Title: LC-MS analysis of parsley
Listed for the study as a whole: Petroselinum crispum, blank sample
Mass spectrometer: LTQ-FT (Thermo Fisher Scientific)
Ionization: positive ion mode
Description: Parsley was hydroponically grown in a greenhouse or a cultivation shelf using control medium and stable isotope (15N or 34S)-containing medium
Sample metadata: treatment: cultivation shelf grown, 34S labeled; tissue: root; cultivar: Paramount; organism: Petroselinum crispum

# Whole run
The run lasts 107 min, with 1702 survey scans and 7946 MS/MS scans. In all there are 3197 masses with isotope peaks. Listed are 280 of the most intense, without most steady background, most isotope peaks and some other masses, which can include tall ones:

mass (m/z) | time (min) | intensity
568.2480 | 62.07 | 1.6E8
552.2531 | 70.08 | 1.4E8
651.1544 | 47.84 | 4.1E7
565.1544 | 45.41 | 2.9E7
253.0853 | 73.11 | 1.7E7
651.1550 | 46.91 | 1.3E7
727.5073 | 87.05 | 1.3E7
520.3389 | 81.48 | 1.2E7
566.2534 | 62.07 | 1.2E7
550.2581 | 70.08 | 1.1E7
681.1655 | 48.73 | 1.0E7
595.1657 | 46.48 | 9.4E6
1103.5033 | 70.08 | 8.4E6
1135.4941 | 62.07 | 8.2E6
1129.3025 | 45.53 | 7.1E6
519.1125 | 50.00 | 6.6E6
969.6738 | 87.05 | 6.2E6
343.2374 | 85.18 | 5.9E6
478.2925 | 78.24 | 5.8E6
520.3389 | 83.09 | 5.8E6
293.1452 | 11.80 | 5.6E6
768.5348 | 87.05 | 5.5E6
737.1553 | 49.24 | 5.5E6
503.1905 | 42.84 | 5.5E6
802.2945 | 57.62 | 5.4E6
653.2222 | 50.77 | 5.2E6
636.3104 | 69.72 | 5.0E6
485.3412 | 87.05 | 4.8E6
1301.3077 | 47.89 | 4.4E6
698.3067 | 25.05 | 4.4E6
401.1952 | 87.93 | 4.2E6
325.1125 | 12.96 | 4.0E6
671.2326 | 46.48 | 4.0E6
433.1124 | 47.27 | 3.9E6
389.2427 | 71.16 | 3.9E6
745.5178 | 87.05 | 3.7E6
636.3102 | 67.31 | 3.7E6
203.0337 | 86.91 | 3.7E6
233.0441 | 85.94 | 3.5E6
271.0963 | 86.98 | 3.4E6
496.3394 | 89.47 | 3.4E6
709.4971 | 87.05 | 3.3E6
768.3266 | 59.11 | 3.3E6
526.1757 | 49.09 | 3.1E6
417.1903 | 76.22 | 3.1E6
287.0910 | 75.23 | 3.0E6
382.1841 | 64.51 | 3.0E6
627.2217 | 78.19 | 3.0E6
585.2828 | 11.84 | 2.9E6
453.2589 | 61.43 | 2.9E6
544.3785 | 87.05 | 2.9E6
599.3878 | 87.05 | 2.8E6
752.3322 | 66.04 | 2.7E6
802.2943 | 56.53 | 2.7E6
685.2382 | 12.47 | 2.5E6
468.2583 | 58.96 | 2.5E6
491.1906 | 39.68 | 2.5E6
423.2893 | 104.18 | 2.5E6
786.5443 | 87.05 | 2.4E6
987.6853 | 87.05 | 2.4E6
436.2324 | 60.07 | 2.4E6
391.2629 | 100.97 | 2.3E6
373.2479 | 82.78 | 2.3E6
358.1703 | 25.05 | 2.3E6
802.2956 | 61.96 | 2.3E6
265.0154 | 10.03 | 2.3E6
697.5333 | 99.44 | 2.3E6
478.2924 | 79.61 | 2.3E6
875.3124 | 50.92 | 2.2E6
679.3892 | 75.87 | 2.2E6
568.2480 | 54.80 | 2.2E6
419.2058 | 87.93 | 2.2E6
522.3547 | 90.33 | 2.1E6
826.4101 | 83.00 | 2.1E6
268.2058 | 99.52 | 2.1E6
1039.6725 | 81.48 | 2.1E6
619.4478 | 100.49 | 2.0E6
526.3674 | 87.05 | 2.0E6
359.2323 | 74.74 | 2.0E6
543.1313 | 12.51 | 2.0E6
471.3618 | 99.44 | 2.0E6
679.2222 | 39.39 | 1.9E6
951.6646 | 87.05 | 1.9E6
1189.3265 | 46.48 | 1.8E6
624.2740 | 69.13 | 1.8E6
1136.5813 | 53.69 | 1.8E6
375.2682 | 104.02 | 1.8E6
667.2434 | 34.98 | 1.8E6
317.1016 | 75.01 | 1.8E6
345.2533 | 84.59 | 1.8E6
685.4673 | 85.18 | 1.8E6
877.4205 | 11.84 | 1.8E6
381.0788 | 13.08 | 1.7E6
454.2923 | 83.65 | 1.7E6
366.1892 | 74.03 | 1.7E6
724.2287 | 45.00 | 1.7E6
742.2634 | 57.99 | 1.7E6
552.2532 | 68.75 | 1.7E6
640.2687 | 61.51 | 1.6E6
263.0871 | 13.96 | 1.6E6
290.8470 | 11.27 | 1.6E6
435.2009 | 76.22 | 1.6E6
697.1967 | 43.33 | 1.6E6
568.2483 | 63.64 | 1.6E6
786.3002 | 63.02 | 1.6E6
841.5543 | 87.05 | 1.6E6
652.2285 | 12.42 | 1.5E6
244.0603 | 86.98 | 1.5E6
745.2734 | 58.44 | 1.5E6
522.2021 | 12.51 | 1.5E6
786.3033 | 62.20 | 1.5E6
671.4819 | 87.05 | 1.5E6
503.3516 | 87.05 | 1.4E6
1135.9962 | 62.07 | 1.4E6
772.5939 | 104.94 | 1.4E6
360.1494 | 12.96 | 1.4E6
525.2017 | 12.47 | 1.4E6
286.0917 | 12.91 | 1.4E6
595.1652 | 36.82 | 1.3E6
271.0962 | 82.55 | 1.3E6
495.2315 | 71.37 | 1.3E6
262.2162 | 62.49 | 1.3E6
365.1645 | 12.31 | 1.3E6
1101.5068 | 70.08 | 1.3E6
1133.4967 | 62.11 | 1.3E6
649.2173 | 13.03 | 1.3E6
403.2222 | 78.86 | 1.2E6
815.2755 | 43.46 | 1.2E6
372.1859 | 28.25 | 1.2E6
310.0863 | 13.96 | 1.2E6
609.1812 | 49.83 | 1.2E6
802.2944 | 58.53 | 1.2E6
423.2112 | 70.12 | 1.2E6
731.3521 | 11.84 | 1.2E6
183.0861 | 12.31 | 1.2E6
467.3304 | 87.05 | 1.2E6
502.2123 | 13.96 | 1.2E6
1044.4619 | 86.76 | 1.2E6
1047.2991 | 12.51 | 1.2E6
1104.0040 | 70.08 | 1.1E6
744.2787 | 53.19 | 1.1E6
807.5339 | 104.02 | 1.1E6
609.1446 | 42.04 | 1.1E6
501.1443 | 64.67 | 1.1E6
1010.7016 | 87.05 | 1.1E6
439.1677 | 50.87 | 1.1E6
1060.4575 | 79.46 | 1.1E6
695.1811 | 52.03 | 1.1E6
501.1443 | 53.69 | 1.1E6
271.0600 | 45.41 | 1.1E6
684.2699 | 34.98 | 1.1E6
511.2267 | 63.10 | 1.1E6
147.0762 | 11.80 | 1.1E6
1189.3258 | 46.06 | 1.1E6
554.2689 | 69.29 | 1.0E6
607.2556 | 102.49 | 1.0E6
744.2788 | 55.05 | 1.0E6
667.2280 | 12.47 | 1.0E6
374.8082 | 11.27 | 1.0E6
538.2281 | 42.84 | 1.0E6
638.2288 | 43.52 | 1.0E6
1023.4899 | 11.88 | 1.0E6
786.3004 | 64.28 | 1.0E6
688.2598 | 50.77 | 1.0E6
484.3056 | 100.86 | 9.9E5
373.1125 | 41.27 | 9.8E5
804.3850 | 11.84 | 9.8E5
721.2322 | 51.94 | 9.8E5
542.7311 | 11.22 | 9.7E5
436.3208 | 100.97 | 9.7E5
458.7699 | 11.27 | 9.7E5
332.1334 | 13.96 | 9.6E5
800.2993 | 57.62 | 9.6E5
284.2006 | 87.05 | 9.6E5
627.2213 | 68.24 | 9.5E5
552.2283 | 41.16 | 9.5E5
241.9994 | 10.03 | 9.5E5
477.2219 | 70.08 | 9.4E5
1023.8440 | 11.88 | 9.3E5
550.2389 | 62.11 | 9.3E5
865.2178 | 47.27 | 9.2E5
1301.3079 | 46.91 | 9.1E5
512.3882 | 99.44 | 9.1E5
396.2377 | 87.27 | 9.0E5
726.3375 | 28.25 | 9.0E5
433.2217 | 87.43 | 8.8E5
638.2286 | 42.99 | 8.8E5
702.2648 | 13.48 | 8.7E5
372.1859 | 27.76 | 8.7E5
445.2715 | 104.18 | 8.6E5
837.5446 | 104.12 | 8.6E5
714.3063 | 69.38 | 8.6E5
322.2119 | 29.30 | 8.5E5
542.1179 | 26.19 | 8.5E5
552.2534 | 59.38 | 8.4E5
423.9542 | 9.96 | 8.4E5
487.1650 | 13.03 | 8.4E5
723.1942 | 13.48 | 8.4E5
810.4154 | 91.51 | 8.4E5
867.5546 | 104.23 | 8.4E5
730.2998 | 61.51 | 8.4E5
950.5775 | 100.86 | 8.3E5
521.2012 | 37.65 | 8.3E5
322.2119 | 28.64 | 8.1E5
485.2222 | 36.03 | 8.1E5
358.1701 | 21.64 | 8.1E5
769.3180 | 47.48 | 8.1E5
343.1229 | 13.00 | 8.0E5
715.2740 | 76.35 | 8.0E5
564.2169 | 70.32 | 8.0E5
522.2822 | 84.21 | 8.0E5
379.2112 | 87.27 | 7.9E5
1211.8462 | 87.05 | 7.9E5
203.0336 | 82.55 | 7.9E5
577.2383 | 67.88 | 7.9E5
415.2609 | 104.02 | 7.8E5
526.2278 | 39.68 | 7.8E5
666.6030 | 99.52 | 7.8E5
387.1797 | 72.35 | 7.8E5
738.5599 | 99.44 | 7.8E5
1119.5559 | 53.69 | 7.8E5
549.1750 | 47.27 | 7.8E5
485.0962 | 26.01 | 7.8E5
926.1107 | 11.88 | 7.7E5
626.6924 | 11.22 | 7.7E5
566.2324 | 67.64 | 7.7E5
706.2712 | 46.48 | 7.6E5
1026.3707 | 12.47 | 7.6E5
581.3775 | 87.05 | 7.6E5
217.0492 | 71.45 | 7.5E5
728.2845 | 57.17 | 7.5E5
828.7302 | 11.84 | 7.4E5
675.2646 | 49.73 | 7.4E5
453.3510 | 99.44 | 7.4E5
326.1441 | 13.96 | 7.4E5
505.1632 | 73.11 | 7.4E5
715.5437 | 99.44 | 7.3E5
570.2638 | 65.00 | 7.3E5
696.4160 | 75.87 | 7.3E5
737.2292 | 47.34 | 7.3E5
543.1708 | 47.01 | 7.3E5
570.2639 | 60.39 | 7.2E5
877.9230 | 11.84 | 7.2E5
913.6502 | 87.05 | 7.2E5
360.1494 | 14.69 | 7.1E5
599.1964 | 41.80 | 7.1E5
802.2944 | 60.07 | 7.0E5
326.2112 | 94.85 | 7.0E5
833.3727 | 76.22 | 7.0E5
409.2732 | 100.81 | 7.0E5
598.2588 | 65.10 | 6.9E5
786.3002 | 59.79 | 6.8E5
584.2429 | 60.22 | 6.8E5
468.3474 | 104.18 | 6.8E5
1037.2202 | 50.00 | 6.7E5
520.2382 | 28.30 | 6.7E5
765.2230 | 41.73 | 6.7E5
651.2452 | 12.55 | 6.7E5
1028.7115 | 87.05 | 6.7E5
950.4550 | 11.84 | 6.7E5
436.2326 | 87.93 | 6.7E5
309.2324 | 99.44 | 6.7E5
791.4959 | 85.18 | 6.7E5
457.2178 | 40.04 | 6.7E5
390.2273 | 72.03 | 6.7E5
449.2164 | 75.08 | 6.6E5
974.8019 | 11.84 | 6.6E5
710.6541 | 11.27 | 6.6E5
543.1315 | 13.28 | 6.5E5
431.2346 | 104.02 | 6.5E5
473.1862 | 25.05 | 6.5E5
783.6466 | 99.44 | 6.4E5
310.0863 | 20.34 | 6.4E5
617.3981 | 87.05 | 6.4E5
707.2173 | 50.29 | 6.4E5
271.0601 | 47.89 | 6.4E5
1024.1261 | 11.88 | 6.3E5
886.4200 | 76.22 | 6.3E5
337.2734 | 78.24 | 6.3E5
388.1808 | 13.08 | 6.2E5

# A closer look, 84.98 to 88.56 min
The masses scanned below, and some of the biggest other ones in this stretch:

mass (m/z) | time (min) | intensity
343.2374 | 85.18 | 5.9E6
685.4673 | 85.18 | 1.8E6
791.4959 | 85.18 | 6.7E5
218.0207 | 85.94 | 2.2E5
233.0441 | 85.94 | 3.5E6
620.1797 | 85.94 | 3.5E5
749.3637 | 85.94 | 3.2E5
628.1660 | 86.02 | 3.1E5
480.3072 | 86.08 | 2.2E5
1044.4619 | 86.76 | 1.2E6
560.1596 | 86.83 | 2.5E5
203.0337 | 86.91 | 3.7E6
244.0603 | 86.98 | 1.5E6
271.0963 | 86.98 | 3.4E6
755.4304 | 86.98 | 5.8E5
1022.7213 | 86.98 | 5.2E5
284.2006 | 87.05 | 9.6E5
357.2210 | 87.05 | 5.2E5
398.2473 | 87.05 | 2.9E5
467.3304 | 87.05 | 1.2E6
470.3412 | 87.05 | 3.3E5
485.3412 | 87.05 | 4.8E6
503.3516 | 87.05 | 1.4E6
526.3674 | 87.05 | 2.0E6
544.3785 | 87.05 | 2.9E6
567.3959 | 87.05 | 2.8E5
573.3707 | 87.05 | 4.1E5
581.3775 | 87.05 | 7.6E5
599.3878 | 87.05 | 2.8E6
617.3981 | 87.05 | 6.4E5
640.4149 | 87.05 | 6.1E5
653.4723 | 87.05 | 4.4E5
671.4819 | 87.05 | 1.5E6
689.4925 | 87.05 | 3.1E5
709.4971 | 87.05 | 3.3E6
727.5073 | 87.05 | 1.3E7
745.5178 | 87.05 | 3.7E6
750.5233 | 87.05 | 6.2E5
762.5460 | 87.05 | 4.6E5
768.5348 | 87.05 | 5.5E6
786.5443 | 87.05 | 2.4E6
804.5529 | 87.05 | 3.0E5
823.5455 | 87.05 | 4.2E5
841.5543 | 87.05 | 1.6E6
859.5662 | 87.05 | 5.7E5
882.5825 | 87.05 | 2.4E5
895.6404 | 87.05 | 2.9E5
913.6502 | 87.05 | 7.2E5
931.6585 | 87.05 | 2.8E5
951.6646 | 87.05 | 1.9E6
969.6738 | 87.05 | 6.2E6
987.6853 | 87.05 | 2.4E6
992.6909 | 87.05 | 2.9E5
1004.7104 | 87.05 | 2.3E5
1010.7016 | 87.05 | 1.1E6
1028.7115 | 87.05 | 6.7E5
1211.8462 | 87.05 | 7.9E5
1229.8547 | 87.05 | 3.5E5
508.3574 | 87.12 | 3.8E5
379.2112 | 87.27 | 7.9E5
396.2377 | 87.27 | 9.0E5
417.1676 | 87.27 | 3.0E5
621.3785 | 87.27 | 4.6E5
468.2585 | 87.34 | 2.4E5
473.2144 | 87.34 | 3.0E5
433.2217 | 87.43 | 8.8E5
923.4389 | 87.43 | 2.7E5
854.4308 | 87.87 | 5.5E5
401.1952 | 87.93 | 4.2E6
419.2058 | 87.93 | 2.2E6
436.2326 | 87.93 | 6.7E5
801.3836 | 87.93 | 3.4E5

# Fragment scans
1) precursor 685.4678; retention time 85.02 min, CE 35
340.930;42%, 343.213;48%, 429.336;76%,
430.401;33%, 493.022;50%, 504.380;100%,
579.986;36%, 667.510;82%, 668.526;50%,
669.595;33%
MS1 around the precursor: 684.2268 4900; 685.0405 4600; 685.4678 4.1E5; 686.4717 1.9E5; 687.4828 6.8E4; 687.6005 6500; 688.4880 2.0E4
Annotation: Best ion formula, uncertain: C41H65O8+. Much of the strong signal is not assigned to this ion.

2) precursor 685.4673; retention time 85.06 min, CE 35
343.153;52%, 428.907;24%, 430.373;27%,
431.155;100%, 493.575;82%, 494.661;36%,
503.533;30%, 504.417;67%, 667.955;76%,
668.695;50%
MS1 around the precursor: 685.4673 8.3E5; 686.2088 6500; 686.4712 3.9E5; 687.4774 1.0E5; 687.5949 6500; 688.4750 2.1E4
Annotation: Best ion formula, uncertain: C41H65O8+. Much of the strong signal is not assigned to this ion.

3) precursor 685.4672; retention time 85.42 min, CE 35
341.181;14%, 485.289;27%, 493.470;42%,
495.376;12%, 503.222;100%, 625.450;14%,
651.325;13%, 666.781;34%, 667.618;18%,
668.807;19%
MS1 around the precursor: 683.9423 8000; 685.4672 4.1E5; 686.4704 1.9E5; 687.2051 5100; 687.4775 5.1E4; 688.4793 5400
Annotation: Best ion formula, uncertain: C41H65O8+. This scan alone may not settle the call. Much of the strong signal is not assigned to this ion.

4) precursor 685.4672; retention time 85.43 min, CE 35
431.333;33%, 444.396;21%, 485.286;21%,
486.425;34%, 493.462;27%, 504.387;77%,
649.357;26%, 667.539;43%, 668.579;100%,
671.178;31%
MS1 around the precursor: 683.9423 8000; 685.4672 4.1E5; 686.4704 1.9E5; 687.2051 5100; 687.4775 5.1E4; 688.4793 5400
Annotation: Best ion formula, uncertain: C41H65O8+. This scan alone may not settle the call. Much of the strong signal is not assigned to this ion.

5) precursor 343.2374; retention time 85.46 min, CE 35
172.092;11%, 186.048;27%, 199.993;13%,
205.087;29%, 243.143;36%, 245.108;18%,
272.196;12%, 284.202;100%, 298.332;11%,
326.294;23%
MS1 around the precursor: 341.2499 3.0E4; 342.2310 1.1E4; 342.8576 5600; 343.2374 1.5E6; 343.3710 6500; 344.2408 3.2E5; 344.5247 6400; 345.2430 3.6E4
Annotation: Formula: undetermined. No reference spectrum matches.

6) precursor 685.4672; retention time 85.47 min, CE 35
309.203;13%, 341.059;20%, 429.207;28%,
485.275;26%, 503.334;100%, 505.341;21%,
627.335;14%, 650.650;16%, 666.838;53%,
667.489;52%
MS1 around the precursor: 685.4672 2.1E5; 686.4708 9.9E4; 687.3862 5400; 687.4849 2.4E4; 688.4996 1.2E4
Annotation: Best ion formula, uncertain: C41H65O8+. This scan alone may not settle the call. Much of the strong signal is not assigned to this ion.

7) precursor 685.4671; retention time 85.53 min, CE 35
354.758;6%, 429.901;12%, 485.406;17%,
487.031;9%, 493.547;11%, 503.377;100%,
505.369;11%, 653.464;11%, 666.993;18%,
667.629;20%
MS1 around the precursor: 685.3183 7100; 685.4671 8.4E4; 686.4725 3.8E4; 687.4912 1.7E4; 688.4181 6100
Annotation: Best ion formula, uncertain: C41H65O8+. This scan alone may not settle the call.

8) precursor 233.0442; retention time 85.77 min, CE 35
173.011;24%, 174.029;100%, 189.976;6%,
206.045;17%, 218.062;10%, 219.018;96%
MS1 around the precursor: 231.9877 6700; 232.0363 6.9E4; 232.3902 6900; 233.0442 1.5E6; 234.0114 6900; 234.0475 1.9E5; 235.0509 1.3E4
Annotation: Likely inorganic or metal-containing ion. This scan alone may not settle the call. (p = 0.78)

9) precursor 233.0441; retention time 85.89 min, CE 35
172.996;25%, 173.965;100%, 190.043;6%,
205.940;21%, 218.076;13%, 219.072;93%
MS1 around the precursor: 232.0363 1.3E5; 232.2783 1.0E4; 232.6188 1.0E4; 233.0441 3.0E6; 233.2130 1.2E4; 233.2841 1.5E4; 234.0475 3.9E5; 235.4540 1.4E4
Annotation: Likely inorganic or metal-containing ion. This scan alone may not settle the call. (p = 0.78)

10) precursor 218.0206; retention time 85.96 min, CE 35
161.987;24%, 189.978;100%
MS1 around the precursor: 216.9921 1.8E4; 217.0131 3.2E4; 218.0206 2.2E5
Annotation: Likely inorganic or metal-containing ion. (p = 0.65)

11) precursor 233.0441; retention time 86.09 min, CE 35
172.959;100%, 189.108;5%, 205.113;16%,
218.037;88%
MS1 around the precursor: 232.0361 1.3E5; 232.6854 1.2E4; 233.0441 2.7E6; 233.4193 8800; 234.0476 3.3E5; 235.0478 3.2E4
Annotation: Likely inorganic or metal-containing ion. This scan alone may not settle the call. (p = 0.78)

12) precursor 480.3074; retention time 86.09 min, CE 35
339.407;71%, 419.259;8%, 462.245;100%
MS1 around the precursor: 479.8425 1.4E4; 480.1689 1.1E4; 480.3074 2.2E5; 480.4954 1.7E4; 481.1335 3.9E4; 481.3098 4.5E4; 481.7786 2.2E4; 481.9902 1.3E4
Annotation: Composition C23H47NO7P+; not identified further. This scan alone may not settle the call. Much of the strong signal is not assigned to this ion.

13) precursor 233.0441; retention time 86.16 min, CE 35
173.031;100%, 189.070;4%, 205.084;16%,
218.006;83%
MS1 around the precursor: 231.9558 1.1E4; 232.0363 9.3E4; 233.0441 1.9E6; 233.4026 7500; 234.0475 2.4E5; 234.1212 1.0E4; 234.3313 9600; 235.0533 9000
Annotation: Likely inorganic or metal-containing ion. This scan alone may not settle the call. (p = 0.78)

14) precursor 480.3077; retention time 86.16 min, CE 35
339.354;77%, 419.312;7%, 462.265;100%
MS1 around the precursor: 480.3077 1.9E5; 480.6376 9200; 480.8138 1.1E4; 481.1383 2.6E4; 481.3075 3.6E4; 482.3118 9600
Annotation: Composition C23H47NO7P+; not identified further. This scan alone may not settle the call. Much of the strong signal is not assigned to this ion.

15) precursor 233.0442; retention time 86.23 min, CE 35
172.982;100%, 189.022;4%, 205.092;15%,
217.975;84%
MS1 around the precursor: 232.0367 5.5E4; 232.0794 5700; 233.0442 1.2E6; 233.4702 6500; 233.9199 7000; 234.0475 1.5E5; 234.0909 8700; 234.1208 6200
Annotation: Likely inorganic or metal-containing ion. (p = 0.65)

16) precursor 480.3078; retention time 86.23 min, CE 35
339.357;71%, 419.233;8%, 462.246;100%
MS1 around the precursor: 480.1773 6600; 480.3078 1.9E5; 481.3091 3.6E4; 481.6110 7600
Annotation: Composition C23H47NO7P+; not identified further. This scan alone may not settle the call. Much of the strong signal is not assigned to this ion.

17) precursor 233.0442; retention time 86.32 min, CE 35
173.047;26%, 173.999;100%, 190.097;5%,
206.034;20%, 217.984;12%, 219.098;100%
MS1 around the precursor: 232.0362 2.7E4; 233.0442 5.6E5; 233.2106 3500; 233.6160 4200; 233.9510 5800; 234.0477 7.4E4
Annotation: Likely inorganic or metal-containing ion. This scan alone may not settle the call. (p = 0.78)

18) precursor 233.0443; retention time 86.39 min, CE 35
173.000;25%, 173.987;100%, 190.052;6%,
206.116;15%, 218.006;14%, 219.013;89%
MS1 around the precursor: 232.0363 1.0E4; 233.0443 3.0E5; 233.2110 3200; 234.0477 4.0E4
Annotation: Likely inorganic or metal-containing ion. This scan alone may not settle the call. (p = 0.78)

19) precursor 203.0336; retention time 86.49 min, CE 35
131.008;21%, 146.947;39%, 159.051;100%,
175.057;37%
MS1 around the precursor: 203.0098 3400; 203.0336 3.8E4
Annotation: Best ion formula, uncertain: C11H7O4+. This scan alone may not settle the call. Much of the strong signal is not assigned to this ion.

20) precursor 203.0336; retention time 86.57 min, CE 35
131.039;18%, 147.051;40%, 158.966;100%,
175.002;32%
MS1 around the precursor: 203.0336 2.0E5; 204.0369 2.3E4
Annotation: Precursor loses C2H4 to 175.002. Best ion formula, uncertain: C11H7O4+. This scan alone may not settle the call. Much of the strong signal is not assigned to this ion.

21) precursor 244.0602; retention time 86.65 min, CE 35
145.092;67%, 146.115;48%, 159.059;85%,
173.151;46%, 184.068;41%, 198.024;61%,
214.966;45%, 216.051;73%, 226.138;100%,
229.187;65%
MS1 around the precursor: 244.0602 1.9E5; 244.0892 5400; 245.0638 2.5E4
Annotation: Best ion formula, uncertain: C13H10NO4+. Another ion of the same compound would help confirm this. Much of the strong signal is not assigned to this ion.

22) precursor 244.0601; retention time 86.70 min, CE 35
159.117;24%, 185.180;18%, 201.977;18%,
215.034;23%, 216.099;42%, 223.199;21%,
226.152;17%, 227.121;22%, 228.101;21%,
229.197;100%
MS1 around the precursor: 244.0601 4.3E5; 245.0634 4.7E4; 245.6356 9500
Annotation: Best ion formula, uncertain: C13H10NO4+. Another ion of the same compound would help confirm this. Much of the strong signal is not assigned to this ion.

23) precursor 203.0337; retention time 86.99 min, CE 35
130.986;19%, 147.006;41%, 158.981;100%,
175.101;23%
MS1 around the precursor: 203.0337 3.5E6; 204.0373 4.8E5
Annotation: Best ion formula, uncertain: C11H7O4+. This scan alone may not settle the call. Much of the strong signal is not assigned to this ion.

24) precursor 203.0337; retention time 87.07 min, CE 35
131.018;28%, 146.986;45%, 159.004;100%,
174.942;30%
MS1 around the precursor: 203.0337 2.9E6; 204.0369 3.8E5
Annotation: Best ion formula, uncertain: C11H7O4+. This scan alone may not settle the call. Much of the strong signal is not assigned to this ion.

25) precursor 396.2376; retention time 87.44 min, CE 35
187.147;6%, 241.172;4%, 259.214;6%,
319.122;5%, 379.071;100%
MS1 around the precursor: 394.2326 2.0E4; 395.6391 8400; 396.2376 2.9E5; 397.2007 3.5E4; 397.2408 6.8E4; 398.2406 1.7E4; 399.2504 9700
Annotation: Best ion formula, uncertain: C21H34NO6+. Another ion of the same compound would help confirm this. Much of the strong signal is not assigned to this ion.

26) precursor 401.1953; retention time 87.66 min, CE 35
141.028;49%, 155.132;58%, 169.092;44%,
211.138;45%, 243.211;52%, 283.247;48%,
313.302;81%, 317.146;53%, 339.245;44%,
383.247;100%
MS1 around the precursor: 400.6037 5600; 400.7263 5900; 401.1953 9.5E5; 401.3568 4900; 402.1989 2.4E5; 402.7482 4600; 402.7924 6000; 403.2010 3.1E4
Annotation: Formula: undetermined. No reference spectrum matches.

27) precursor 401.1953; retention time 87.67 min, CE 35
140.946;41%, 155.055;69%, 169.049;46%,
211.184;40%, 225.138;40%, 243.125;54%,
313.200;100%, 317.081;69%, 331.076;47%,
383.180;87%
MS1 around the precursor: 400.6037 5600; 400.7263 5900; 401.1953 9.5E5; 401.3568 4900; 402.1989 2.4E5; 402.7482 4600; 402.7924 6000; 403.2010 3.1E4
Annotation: Assigned product ions: 169.049 C8H9O4+, 155.055 C4H11O6+. Best ion formula, uncertain: C23H29O6+. Much of the strong signal is not assigned to this ion.

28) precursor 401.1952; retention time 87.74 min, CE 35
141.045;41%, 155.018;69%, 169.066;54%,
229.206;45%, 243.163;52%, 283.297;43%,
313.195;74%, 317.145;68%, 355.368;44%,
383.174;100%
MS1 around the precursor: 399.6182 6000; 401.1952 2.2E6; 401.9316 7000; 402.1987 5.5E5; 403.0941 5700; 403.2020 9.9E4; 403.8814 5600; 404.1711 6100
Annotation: Low-mass fragments fit 141.045 C9H5N2+. Formula: undetermined. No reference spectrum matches.

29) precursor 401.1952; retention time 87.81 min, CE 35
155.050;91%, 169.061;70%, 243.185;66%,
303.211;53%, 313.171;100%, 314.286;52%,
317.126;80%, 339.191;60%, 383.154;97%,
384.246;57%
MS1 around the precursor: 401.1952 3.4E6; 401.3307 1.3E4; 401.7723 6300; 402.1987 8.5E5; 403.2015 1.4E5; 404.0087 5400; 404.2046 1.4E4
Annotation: Low-mass fragments fit 169.061 C7H9N2O3+. Formula: undetermined. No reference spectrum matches.

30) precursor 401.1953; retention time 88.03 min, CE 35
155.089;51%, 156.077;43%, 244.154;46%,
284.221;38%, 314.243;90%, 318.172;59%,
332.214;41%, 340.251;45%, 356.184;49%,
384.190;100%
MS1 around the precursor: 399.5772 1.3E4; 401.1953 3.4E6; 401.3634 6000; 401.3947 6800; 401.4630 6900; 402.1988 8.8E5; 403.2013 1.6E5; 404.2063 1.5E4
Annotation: Low-mass fragments fit 156.077 C6H10N3O2+. Formula: undetermined. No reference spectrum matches.

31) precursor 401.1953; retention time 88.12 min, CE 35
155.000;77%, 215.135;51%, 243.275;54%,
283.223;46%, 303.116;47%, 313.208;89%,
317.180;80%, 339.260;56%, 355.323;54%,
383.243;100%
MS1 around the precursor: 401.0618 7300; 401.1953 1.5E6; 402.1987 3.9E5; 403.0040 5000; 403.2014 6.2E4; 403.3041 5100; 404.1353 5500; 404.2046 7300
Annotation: Formula: undetermined. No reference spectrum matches.

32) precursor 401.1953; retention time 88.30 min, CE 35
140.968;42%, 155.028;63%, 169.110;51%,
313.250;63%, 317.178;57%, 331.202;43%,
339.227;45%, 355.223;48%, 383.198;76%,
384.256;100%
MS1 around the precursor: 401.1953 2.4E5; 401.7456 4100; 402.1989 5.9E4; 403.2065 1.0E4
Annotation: Formula: undetermined. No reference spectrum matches.

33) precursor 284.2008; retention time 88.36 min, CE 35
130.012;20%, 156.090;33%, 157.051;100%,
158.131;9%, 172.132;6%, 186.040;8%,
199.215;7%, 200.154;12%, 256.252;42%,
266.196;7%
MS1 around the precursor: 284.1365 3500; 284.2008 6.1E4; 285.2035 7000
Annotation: Best ion formula, uncertain: C19H26NO+. This scan alone may not settle the call. Much of the strong signal is not assigned to this ion.

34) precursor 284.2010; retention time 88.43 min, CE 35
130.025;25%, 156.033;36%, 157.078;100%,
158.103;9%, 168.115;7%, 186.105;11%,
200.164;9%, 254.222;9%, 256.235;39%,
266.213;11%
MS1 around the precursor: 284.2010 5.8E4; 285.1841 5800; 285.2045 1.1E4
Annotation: Best ion formula, uncertain: C19H26NO+. This scan alone may not settle the call. Much of the strong signal is not assigned to this ion.

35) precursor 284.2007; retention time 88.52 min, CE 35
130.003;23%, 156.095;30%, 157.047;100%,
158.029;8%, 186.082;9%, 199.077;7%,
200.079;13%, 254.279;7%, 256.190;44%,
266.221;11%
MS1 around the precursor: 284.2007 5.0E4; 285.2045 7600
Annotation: Best ion formula, uncertain: C19H26NO+. This scan alone may not settle the call. Much of the strong signal is not assigned to this ion.

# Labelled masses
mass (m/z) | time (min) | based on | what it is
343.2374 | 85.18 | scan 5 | unlabelled
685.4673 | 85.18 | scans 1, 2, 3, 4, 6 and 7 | tentatively C41H65O8+ (the spectrum may be mixed)
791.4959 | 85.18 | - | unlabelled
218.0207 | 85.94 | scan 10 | probably an inorganic or metal-containing ion
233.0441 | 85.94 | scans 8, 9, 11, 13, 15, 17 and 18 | probably an inorganic or metal-containing ion
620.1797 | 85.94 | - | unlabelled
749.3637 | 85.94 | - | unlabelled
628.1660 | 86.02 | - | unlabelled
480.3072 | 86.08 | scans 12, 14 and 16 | probably C23H47NO7P+ (the spectrum may be mixed)
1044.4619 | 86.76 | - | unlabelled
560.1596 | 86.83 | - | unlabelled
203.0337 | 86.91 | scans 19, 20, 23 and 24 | tentatively C11H7O4+ (the spectrum may be mixed)
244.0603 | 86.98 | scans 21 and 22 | tentatively C13H10NO4+ (the spectrum may be mixed)
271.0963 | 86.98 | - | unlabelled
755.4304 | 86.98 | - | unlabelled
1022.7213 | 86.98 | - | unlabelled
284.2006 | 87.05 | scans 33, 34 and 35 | tentatively C19H26NO+ (the spectrum may be mixed)
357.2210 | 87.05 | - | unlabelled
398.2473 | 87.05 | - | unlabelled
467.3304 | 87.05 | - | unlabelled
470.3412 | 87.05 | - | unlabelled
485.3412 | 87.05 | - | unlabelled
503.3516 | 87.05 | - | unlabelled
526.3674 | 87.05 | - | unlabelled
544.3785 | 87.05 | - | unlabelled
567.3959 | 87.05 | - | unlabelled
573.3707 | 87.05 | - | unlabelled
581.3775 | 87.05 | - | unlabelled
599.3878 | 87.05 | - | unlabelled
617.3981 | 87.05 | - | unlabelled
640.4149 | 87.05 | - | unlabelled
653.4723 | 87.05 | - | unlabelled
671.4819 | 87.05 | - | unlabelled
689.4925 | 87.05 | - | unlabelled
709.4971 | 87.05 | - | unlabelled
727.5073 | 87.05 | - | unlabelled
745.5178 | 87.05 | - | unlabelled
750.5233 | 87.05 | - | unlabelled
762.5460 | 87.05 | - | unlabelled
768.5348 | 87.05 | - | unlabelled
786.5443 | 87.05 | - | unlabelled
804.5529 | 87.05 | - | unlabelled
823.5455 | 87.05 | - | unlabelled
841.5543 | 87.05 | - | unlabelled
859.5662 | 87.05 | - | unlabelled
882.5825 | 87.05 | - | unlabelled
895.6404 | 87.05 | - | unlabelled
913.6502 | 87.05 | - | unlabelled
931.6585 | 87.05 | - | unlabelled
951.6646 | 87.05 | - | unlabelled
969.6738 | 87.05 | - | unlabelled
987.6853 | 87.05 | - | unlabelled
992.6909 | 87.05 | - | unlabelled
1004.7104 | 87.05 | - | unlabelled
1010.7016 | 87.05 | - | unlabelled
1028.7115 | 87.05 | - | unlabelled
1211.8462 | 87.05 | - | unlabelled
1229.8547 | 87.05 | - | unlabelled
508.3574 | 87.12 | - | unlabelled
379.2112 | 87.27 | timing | probably [M+H]+ of the molecule that gives 396.2377 (tentatively C21H30O6)
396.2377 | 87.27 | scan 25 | tentatively C21H34NO6+ (the spectrum may be mixed), which with 379.2112 and 417.1676 fits [M+NH4]+ of C21H30O6
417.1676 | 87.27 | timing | probably [M+K]+ of the molecule that gives 396.2377 (tentatively C21H30O6)
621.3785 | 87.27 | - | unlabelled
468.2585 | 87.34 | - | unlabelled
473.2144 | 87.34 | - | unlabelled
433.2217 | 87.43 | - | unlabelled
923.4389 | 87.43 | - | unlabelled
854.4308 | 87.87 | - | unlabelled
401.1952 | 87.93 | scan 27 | tentatively C23H29O6+ (the spectrum may be mixed)
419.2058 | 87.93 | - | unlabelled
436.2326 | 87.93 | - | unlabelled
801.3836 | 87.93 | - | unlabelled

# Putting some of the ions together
- At 87.27 min, 3 masses probably come from one molecule, C21H30O6: 396.2377 [M+NH4]+, 379.2112 [M+H]+ and 417.1676 [M+K]+.